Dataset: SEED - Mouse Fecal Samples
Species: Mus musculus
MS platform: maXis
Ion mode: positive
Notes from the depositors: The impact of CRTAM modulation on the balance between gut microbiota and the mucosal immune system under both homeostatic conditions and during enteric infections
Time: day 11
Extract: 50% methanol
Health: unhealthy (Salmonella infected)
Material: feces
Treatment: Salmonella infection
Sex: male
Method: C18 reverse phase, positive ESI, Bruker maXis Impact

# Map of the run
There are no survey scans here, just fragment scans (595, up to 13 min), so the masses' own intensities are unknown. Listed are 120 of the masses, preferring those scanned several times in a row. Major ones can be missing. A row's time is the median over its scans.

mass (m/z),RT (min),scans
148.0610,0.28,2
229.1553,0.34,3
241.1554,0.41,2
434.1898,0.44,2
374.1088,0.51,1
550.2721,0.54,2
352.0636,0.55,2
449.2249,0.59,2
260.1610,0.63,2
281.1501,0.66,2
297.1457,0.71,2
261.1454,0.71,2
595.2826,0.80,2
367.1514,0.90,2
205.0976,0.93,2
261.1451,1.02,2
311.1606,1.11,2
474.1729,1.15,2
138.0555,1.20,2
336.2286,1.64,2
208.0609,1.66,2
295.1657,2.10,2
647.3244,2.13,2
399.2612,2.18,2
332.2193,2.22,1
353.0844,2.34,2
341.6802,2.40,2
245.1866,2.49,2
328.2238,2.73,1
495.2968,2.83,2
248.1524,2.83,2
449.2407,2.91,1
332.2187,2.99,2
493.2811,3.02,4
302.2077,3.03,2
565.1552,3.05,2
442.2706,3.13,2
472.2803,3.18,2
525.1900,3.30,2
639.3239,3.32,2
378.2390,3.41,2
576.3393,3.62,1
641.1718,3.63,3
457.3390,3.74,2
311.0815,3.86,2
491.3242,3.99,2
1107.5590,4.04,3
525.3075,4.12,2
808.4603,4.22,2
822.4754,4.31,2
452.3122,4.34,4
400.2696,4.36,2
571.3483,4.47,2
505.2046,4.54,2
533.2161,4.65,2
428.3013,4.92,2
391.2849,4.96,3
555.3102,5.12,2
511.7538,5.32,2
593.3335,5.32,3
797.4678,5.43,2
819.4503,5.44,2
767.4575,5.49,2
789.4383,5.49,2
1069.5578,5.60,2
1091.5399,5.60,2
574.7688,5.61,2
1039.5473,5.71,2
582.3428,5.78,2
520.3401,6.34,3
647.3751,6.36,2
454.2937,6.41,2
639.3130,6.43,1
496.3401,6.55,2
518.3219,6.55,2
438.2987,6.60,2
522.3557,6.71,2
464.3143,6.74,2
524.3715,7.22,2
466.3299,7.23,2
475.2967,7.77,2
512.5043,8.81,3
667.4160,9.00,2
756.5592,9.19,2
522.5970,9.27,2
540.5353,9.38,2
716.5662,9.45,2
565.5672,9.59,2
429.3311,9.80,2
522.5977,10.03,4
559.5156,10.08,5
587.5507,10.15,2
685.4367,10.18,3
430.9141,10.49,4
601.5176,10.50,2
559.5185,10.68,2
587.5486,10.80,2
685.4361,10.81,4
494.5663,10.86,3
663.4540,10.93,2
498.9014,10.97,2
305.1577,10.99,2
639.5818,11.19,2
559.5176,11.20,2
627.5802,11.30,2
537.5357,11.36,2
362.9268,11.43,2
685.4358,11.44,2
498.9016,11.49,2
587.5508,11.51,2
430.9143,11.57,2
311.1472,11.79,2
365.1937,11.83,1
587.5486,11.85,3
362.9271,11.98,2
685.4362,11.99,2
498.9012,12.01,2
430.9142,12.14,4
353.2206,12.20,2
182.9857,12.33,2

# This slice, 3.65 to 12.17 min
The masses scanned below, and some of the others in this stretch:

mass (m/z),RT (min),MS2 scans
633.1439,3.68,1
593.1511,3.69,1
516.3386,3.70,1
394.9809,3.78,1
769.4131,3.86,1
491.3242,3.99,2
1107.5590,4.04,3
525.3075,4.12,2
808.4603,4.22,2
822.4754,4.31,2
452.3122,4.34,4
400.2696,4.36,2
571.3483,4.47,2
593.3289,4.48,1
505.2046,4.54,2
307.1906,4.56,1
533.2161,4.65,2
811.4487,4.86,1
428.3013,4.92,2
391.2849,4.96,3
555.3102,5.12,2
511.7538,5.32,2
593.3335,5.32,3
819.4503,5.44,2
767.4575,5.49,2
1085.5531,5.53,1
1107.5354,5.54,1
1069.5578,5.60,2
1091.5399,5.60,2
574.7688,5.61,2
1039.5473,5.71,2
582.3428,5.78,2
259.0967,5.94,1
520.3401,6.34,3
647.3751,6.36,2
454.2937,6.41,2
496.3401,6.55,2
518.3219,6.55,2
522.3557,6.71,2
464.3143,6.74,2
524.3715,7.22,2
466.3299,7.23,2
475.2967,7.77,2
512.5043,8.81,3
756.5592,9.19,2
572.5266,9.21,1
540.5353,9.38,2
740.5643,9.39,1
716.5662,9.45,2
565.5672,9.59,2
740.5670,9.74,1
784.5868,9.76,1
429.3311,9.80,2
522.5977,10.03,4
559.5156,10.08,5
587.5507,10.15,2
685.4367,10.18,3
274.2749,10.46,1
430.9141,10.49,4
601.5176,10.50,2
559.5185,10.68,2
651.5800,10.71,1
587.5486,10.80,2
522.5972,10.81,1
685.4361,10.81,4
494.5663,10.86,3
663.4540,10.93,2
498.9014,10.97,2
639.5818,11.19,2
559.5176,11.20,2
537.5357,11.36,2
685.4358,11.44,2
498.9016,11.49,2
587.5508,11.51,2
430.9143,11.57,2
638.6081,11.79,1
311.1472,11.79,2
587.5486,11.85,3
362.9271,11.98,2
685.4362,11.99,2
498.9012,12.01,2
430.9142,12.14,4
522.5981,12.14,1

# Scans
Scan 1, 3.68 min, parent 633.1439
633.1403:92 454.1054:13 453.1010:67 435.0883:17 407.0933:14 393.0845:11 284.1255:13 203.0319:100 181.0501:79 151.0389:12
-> No annotation.

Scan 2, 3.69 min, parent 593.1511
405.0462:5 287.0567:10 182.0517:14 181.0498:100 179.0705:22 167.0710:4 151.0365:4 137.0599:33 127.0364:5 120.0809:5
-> Tentative composition C27H29O15+.
Fragment ions:
137.0599 C8H9O2+
167.0710 C9H11O3+
179.0705 C10H11O3+
181.0498 C9H9O4+
287.0567 C15H11O6+
405.0462 C18H13O11+

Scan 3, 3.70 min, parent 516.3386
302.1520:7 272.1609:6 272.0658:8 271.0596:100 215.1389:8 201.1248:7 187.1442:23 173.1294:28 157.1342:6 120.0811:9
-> Tentative composition C24H46N5O7+. A better scan would help confirm this.

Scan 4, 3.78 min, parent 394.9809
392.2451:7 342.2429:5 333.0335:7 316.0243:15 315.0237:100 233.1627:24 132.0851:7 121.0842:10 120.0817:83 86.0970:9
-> Formula candidates: C14H12BrN4O3S+ 0.12. Neutral losses: SO3 to 315.0237. Small ions: 120.0817 C8H10N+, 86.0970 C5H12N+.

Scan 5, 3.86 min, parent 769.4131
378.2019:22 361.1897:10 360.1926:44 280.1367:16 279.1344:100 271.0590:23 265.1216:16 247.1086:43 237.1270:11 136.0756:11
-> No annotation.

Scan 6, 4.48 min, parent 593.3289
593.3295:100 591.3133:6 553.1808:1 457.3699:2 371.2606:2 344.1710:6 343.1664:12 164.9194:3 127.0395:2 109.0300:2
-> Tentative composition C30H50NaO10+. Another ion of the same compound would help confirm this.

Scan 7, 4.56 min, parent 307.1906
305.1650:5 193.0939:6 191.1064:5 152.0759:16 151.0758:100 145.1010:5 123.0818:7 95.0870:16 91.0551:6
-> [M+H]+ of C18H26O4; best candidate, uncertain: 5'-Carboxy-gamma-chromanol, Cc1c(O)cc2c(c1C)OC(C)(CCCC(C)C(=O)O)CC2.
Candidates for C18H26O4 [M+H]+, with the chance of each:
5'-Carboxy-gamma-chromanol, Cc1c(O)cc2c(c1C)OC(C)(CCCC(C)C(=O)O)CC2 58%
Cc1cc(O)c(C)c2c1OC(C)(CCCC(C)C(=O)O)CC2 (in silico) 3%
other 39%
Fragment ions:
91.0551 C7H7+
123.0818 C8H11O+
145.1010 C11H13+
151.0758 C9H11O2+
191.1064 C12H15O2+

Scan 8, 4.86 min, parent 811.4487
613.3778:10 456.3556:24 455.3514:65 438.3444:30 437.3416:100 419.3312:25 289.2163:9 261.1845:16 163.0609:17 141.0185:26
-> C42H67O15+; most likely C42H66O15 as [M+H]+. No structure assigned.
Candidates for C42H66O15 [M+H]+, with the chance of each:
Azukisaponin III, CC1(C(=O)O)CCC2(C)CCC3(C)C(=CCC4C5(C)CCC(OC6OC(C(=O)O)C(O)C(O)C6OC6OC(CO)C(O)C(O)C6O)C(C)(CO)C5CCC43C)C2C1 8%
Spinasaponin B, CC1(C)CCC2(C(=O)O)CCC3(C)C(=CCC4C5(C)CCC(OC6OC(C(=O)O)C(O)C(OC7OC(CO)C(O)C(O)C7O)C6O)C(C)(CO)C5CCC43C)C2C1 5%
CC1(C)CCC2(C(=O)O)CCC3(C)C(=CCC4C5(C)CCC(OC6OC(C(=O)O)C(O)C(O)C6OC6OC(CO)C(O)C(O)C6O)C(C)(CO)C5CCC43C)C2C1 3%
other 84%
Fragment ions:
141.0185 C6H5O4+
163.0609 C6H11O5+
289.2163 C19H29O2+
419.3312 C30H43O+
437.3416 C30H45O2+
455.3514 C30H47O3+
613.3778 C36H53O8+

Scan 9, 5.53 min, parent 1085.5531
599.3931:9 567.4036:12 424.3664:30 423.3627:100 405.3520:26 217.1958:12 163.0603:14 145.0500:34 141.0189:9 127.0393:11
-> [M+H]+ of C54H84O22; probably CC1=C(O)C(=O)CC(OC2CC(C)(C)CC3C4=CCC5C6(C)CCC(OC7OC(C(=O)O)C(O)C(O)C7OC7OC(CO)C(O)C(O)C7OC7OC(CO)C(O)C(O)C7O)C(C)(CO)C6CCC5(C)C4(C)CCC23C)O1 or a near isomer. Likely class: Prenol lipids.
Fragment ions:
127.0393 C6H7O3+
141.0189 C6H5O4+
145.0500 C6H9O4+
163.0603 C6H11O5+
217.1958 C16H25+
405.3520 C30H45+
423.3627 C30H47O+

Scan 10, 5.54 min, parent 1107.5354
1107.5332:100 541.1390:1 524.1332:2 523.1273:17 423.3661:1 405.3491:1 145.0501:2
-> Appears at about the same time as scan 9, and together they fit one molecule, C54H84O22, as [M+H]+ there and [M+Na]+ here. That would make the ion C54H84NaO22+.

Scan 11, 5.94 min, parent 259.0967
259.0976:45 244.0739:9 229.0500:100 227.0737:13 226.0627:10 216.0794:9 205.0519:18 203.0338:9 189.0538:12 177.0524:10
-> Tentative composition C15H15O4+. This spectrum alone may not be enough to confirm it.
Fragment ions:
203.0338 C11H7O4+ (loss of C4H8)
226.0627 C14H10O3+•
229.0500 C13H9O4+ (loss of C2H6)
259.0976 precursor

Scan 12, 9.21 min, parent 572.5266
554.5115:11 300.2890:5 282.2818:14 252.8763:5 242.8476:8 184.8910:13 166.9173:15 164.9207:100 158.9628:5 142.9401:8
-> Tentative composition C34H70NO5+. Much of the strong signal is not assigned to this ion.

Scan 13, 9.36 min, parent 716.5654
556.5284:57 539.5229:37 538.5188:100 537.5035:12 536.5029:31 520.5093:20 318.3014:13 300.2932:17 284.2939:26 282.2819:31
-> Likely the lipid HexCer 34:1;O3 (C40H77NO9, [M+H]+).
Fragment ions:
318.3014 C18H40NO3+
520.5093 C34H66NO2+
538.5188 C34H68NO3+

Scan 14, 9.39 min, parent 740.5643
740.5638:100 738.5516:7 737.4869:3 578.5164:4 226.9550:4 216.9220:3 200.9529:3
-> Tentative composition C42H79NO7P+. A better scan would help confirm this.

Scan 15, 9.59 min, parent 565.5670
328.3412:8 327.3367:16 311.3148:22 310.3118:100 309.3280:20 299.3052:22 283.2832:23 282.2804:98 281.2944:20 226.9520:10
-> Tentative composition C36H73N2O2+. This spectrum alone may not be enough to confirm it.
Candidates for C36H72N2O2 [M+H]+, with the chance of each:
N-[2-(hexadecanoylamino)ethyl]octadecanamide, CCCCCCCCCCCCCCCCCC(=O)NCCNC(=O)CCCCCCCCCCCCCCC 11%
CCCCCCCCCCCCCCCC(=O)NCCN(CC)C(=O)CCCCCCCCCCCCCCC (in silico) 5%
other 84%
Fragment ions:
282.2804 C18H36NO+
309.3280 C20H41N2+
310.3118 C20H40NO+
327.3367 C20H43N2O+

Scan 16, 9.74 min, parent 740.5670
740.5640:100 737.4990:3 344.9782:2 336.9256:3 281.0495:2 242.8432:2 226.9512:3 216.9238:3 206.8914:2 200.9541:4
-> Composition C40H79NNaO9+; not identified further. Another ion of the same compound would help confirm this.

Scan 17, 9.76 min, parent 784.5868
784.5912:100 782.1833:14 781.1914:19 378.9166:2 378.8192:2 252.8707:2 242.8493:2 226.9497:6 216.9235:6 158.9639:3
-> Tentative composition C44H83NO8P+.

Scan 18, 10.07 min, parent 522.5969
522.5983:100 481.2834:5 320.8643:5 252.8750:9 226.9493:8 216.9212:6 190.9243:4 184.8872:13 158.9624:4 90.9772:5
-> Likely inorganic or metal-containing ion.

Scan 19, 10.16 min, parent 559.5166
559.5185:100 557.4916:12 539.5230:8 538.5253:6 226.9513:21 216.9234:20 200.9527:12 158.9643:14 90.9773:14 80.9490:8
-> Likely inorganic or metal-containing ion. A better scan would help confirm this.

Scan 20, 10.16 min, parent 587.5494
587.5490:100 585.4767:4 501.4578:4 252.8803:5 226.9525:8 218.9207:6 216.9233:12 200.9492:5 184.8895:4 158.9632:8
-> Likely inorganic or metal-containing ion.

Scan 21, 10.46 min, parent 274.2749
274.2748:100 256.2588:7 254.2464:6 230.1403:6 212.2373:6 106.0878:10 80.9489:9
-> Tentative composition C16H36NO2+.

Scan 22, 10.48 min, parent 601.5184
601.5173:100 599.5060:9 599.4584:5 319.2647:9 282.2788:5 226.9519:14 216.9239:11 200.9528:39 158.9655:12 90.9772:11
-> Likely inorganic or metal-containing ion.

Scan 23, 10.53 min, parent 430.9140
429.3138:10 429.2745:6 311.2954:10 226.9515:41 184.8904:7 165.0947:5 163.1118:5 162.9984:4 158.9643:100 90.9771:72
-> Likely salt cluster ion.

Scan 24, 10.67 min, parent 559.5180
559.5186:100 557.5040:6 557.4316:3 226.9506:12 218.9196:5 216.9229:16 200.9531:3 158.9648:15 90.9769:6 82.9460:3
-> Likely inorganic or metal-containing ion.

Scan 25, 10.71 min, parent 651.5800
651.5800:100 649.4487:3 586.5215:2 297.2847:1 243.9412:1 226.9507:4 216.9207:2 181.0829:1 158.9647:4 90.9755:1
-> Likely inorganic or metal-containing ion.

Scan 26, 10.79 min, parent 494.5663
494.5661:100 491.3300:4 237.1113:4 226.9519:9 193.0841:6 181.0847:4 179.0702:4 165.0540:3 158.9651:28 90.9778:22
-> Likely inorganic or metal-containing ion. A better scan would help confirm this.

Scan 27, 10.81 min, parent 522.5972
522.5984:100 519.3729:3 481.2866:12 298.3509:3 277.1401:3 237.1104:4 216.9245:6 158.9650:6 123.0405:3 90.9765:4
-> Tentative composition C36H76N+. A better scan would help confirm this.

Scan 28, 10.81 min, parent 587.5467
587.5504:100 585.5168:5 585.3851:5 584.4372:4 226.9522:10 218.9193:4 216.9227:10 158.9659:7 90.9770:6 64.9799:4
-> Likely inorganic or metal-containing ion.

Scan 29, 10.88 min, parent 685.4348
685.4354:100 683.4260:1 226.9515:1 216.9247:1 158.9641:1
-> Composition C42H63NaO4P+; not identified further. Another ion of the same compound would help confirm this.

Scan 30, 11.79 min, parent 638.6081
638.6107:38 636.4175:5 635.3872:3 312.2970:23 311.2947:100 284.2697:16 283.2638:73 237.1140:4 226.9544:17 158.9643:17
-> Formula candidates: C40H80NO4+ 0.45.

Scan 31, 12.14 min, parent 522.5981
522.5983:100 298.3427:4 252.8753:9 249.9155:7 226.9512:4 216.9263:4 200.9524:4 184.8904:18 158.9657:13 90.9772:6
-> Likely inorganic or metal-containing ion.

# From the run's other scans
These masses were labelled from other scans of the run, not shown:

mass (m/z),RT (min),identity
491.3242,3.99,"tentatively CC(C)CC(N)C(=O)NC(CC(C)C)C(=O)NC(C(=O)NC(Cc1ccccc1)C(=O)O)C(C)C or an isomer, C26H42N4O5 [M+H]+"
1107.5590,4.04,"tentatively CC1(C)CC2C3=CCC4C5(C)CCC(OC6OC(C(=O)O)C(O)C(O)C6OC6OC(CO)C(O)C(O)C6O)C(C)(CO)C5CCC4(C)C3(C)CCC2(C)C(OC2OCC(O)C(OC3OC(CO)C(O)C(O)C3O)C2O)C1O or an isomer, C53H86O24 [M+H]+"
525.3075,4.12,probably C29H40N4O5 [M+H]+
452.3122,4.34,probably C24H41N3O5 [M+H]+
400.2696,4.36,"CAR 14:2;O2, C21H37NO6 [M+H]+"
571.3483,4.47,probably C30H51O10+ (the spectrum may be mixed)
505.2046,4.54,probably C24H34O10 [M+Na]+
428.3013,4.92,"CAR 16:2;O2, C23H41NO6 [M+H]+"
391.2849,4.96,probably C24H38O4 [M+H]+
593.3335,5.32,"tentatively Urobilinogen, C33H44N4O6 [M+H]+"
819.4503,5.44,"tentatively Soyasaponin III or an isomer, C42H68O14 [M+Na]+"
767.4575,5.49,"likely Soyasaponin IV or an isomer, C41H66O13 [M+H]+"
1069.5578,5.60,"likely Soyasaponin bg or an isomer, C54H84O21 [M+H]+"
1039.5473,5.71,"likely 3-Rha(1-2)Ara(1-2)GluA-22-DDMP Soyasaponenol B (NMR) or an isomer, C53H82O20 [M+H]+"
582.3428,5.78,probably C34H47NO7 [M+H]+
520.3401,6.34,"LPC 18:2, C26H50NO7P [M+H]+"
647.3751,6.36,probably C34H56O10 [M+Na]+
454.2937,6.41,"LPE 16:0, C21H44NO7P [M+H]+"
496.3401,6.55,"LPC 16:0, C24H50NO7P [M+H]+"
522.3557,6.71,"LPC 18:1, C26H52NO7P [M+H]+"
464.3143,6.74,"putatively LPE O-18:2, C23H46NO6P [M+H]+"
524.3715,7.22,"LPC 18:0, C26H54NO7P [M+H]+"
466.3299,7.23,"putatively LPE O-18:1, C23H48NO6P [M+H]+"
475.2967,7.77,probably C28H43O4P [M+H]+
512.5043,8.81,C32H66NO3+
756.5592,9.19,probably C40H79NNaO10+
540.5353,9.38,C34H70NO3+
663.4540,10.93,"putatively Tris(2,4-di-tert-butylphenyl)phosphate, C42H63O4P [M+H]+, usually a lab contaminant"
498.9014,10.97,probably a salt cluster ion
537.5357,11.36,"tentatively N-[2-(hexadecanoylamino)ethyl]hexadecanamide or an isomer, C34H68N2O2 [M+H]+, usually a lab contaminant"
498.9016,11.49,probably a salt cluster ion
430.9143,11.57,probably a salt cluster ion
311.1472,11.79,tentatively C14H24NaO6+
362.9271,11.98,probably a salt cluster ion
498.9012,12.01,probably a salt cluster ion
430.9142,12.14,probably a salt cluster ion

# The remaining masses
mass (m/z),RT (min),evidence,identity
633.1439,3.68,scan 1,no label
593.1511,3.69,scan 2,tentatively C27H29O15+
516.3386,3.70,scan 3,tentatively C24H46N5O7+
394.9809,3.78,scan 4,no label
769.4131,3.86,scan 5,no label
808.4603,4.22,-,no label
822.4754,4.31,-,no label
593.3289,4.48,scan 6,tentatively C30H50NaO10+
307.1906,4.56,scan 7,"tentatively 5'-Carboxy-gamma-chromanol, C18H26O4 [M+H]+"
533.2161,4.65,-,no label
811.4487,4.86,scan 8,probably C42H66O15 [M+H]+
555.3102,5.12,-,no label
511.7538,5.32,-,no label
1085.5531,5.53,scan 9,"likely CC1=C(O)C(=O)CC(OC2CC(C)(C)CC3C4=CCC5C6(C)CCC(OC7OC(C(=O)O)C(O)C(O)C7OC7OC(CO)C(O)C(O)C7OC7OC(CO)C(O)C(O)C7O)C(C)(CO)C6CCC5(C)C4(C)CCC23C)O1 or an isomer, C54H84O22 [M+H]+"
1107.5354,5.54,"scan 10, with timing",probably [M+Na]+ of the molecule that gives 1085.5531 (C54H84O22)
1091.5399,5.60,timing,probably [M+Na]+ of the molecule that gives 1069.5578 (likely Soyasaponin bg or an isomer)
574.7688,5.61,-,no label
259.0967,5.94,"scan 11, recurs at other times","tentatively C15H15O4+ (perhaps background, or a peak's tail)"
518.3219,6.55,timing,probably [M+Na]+ of the molecule that gives 496.3401 (LPC 16:0)
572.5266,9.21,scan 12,tentatively C34H70NO5+ (the spectrum may be mixed)
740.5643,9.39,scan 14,tentatively C42H79NO7P+
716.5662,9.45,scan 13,"likely HexCer 34:1;O3, C40H77NO9 [M+H]+"
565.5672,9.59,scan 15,tentatively C36H73N2O2+
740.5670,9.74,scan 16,probably C40H79NNaO9+
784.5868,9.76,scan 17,tentatively C44H83NO8P+
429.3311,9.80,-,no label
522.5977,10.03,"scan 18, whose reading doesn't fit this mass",no label
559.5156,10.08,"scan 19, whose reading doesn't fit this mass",no label
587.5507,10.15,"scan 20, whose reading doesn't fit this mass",no label
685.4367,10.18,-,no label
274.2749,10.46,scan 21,tentatively C16H36NO2+
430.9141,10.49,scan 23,probably a salt cluster ion
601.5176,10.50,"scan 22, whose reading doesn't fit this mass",no label
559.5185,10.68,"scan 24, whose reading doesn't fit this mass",no label
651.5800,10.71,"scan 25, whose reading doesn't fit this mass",no label
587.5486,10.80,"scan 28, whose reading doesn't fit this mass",no label
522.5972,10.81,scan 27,tentatively C36H76N+
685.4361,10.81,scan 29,probably C42H63NaO4P+
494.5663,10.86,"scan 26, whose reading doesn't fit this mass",no label
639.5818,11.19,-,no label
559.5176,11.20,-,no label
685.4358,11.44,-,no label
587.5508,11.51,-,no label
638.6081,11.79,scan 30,no label
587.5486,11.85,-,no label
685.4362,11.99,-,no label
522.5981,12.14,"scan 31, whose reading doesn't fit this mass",no label

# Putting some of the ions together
- At 5.53 min, 2 masses probably come from one molecule, likely CC1=C(O)C(=O)CC(OC2CC(C)(C)CC3C4=CCC5C6(C)CCC(OC7OC(C(=O)O)C(O)C(O)C7OC7OC(CO)C(O)C(O)C7OC7OC(CO)C(O)C(O)C7O)C(C)(CO)C6CCC5(C)C4(C)CCC23C)O1 or an isomer (C54H84O22): 1085.5531 [M+H]+ and 1107.5354 [M+Na]+.
- At 5.60 min, 2 masses probably come from one molecule, likely Soyasaponin bg or an isomer (C54H84O21): 1069.5578 [M+H]+ and 1091.5399 [M+Na]+.
- At 6.55 min, 2 masses probably come from one molecule, LPC 16:0 (C24H50NO7P): 496.3401 [M+H]+ and 518.3219 [M+Na]+.